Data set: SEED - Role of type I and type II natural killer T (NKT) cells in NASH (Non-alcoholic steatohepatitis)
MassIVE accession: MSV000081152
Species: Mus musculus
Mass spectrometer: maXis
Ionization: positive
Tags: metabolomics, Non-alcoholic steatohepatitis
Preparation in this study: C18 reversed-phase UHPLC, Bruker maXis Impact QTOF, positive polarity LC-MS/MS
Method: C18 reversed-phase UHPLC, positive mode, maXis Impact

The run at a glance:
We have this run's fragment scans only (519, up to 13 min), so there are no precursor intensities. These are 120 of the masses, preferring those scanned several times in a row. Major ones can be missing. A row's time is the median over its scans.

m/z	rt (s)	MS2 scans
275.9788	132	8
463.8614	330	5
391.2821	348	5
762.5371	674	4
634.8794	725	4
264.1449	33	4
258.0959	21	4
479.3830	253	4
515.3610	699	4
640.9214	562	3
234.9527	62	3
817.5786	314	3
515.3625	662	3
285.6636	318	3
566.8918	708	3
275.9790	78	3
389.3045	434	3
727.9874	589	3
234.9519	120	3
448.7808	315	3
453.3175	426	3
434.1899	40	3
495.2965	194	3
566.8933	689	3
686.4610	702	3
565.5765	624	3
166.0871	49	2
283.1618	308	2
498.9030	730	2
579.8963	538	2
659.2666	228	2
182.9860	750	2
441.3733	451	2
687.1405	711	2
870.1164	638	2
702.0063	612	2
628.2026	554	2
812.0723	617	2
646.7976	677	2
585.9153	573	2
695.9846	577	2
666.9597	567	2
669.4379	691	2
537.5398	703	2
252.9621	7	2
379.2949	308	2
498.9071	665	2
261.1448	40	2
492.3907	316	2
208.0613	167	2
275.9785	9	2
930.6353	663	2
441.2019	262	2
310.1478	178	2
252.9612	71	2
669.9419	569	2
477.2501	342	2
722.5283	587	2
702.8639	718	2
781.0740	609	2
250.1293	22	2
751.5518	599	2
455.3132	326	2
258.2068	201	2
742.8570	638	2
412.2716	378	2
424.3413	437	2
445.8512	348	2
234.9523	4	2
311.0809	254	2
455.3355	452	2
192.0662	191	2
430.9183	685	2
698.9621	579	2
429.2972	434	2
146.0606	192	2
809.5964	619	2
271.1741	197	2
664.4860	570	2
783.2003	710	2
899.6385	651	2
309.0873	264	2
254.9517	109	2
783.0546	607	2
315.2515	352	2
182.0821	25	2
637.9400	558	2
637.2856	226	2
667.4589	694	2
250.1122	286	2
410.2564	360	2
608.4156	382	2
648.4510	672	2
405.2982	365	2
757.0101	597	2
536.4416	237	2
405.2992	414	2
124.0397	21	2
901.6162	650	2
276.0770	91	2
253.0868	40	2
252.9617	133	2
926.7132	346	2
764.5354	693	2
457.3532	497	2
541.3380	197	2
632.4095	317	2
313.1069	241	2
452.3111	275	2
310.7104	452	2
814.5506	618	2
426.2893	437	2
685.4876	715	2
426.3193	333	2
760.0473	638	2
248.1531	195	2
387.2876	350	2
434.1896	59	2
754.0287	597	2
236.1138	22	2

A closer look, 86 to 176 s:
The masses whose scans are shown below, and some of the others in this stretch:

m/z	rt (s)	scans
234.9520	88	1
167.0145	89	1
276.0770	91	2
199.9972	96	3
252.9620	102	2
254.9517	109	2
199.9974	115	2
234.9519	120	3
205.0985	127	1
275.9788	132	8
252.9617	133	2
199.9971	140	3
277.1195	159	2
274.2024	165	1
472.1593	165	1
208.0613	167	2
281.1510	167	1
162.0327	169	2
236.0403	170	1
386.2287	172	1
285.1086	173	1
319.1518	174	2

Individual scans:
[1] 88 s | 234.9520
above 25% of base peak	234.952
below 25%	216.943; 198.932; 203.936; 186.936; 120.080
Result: Reads as inorganic or metal-containing ion. (p = 0.80)

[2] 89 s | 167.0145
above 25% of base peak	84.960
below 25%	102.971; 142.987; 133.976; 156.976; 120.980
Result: Reads as inorganic or metal-containing ion. (p = 0.80)

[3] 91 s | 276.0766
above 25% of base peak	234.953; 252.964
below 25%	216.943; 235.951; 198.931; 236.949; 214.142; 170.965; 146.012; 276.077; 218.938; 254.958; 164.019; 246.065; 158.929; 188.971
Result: Reads as metal adduct ion. (p = 0.71)

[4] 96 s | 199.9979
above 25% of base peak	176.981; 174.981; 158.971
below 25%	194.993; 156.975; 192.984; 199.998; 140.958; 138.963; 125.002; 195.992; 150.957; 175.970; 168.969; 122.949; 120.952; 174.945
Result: Reads as inorganic or metal-containing ion. (p = 0.80)

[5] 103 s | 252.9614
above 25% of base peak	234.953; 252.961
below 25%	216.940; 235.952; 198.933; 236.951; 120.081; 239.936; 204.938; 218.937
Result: Reads as inorganic or metal-containing ion. (p = 0.80)

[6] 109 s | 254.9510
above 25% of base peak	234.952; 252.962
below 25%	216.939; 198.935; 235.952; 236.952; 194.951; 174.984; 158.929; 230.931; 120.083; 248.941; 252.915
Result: Reads as inorganic or metal-containing ion. (p = 0.80)

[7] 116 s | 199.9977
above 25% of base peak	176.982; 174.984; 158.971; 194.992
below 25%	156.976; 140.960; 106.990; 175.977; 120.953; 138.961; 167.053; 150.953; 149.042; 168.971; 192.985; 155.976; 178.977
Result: Reads as inorganic or metal-containing ion. (p = 0.80)

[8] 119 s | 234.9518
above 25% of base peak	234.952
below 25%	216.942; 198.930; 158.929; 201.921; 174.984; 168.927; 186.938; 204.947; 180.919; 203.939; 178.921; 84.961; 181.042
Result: Reads as inorganic or metal-containing ion. (p = 0.80)

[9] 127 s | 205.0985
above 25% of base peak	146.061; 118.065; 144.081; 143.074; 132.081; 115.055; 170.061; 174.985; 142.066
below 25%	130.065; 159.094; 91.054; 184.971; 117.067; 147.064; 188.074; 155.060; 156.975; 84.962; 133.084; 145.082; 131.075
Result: Likely formula C11H12N2O2 ([M+H]+, ion C11H13N2O2+). (p = 0.81).
Peak formulas, by exact mass:
  170.061: C11H8NO+
  159.094: C10H11N2+
  155.060: C10H7N2+
  146.061: C9H8NO+
  144.081: C10H10N+
  142.066: C10H8N+
  132.081: C9H10N+
  130.065: C9H8N+
  118.065: C8H8N+
  117.067: C4H9N2O2+
  115.055: C9H7+
  91.054: C7H7+
Structure candidates for C11H12N2O2 [M+H]+, most likely first:
  Tryptophan, NC(Cc1c[nH]c2ccccc12)C(=O)O, p=22%
  not listed, p=78%

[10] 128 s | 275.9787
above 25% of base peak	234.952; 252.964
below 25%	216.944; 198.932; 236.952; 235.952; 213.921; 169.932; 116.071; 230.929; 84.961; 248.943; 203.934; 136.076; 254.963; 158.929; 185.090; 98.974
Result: Reads as inorganic or metal-containing ion. (p = 0.80)

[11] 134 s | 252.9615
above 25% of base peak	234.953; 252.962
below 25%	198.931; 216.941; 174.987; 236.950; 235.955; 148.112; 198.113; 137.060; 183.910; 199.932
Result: Reads as inorganic or metal-containing ion. (p = 0.80)

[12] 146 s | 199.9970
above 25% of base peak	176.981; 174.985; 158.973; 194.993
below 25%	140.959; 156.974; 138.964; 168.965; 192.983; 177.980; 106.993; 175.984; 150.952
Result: Reads as inorganic or metal-containing ion. (p = 0.80)

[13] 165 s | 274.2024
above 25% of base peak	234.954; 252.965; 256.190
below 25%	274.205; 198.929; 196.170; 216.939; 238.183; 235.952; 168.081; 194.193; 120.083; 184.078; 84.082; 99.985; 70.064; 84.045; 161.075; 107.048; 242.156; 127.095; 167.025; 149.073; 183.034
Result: Neutral losses: 2 H2O to 238.183. Small ions: 84.082 C5H10N+, 84.045 C4H6NO+, 70.064 C4H8N+.

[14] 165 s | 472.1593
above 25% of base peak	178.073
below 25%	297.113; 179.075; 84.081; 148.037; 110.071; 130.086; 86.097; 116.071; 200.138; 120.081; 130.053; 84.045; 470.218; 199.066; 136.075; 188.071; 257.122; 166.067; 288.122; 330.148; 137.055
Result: Tentatively 10-Formyldihydrofolate, Nc1nc2c(c(=O)[nH]1)N=C(CN(C=O)c1ccc(C(=O)NC(CCC(=O)O)C(=O)O)cc1)CN2 (C20H21N7O7, [M+H]+). (p = 0.53).
Peak formulas, by exact mass:
  130.086: C6H12NO2+
  120.081: C8H10N+
  116.071: C5H10NO2+
  110.071: C5H8N3+
  86.097: C5H12N+
  84.081: C5H10N+
  84.045: C4H6NO+
Structure candidates for C20H21N7O7 [M+H]+, most likely first:
  10-Formyldihydrofolate, Nc1nc2c(c(=O)[nH]1)N=C(CN(C=O)c1ccc(C(=O)NC(CCC(=O)O)C(=O)O)cc1)CN2, p=53%
  Nc1nc2c(c(=O)[nH]1)N=C(CNc1ccc(C(=O)NC(CCC(=O)OC=O)C(=O)O)cc1)CN2, p=5%
  not listed, p=42%

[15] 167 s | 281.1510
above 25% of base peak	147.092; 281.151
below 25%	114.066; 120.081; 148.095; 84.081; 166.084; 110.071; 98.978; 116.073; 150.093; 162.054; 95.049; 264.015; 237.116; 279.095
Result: Ion formula probably C14H21N2O4+. (p = 0.55).
Peak formulas, by exact mass:
  281.151: C14H21N2O4+ precursor
  162.054: C9H8NO2+
  150.093: C9H12NO+
  147.092: C9H11N2+
  120.081: C8H10N+
  95.049: C6H7O+
  84.081: C5H10N+
Structure candidates for C14H20N2O4 [M+H]+, most likely first:
  Cc1cc2ncn(CC(O)C(O)C(O)CO)c2cc1C (in silico), p=19%
  not listed, p=81%

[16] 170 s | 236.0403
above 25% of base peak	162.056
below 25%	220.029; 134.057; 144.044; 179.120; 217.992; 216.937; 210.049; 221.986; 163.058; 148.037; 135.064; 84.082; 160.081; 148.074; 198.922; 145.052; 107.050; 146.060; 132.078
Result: Candidate ion formulas, none certain: C8H11FNO4S+ 0.15.

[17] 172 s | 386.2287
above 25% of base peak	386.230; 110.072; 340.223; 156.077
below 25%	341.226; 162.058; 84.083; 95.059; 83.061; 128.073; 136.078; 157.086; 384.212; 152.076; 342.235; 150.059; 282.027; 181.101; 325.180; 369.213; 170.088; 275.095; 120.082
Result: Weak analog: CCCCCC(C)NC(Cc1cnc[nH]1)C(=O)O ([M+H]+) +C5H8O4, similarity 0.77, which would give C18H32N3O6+. Neutral losses: CH2O2 to 340.223. Small ions: 84.083 C5H10N+, 83.061 C4H7N2+.

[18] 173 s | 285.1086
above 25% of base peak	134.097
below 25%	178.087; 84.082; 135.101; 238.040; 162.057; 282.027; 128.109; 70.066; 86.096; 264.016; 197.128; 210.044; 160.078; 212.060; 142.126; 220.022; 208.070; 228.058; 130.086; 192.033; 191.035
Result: Candidate ion formulas, none certain: C12H17N2O6+ 0.12. Small ions: 86.096 C5H12N+, 84.082 C5H10N+, 70.066 C4H8N+.

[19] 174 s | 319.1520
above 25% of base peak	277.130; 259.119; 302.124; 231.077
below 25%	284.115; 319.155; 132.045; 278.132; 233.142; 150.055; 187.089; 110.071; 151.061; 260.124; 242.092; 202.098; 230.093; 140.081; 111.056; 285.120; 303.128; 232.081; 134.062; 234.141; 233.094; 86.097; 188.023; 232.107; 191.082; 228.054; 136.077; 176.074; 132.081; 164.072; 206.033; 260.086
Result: Ion formula probably C14H19N6O3+. A better scan would help confirm this. (p = 0.74).
Peak formulas, by exact mass:
  319.155: C14H19N6O3+ precursor
  302.124: C14H16N5O3+
  284.115: C14H14N5O2+
  277.130: C13H17N4O3+
  259.119: C13H15N4O2+
  242.092: C13H12N3O2+
  233.142: C12H17N4O+
  231.077: C12H11N2O3+
  230.093: C12H12N3O2+
  202.098: C11H12N3O+
  151.061: C6H7N4O+
  150.055: C8H8NO2+
  140.081: C6H10N3O+
  132.045: C8H6NO+
  111.056: C5H7N2O+
  110.071: C5H8N3+

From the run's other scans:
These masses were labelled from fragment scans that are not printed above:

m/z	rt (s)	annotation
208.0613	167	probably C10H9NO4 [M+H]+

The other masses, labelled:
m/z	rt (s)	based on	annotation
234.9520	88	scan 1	probably an inorganic or metal-containing ion
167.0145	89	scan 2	probably an inorganic or metal-containing ion
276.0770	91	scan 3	probably a metal adduct ion
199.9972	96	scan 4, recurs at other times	probably an inorganic or metal-containing ion (perhaps background, or a peak's tail)
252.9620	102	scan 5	probably an inorganic or metal-containing ion
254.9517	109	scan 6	probably an inorganic or metal-containing ion
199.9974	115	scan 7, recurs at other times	probably an inorganic or metal-containing ion (perhaps background, or a peak's tail)
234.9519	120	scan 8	probably an inorganic or metal-containing ion
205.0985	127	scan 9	probably C11H12N2O2 [M+H]+
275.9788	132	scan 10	probably an inorganic or metal-containing ion
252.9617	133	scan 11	probably an inorganic or metal-containing ion
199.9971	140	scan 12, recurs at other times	probably an inorganic or metal-containing ion (perhaps background, or a peak's tail)
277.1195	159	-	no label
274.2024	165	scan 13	no label
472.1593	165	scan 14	tentatively 10-Formyldihydrofolate, C20H21N7O7 [M+H]+
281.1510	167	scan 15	tentatively C14H21N2O4+
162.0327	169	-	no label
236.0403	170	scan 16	no label
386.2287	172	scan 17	no label
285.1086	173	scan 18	no label
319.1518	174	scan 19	tentatively C14H19N6O3+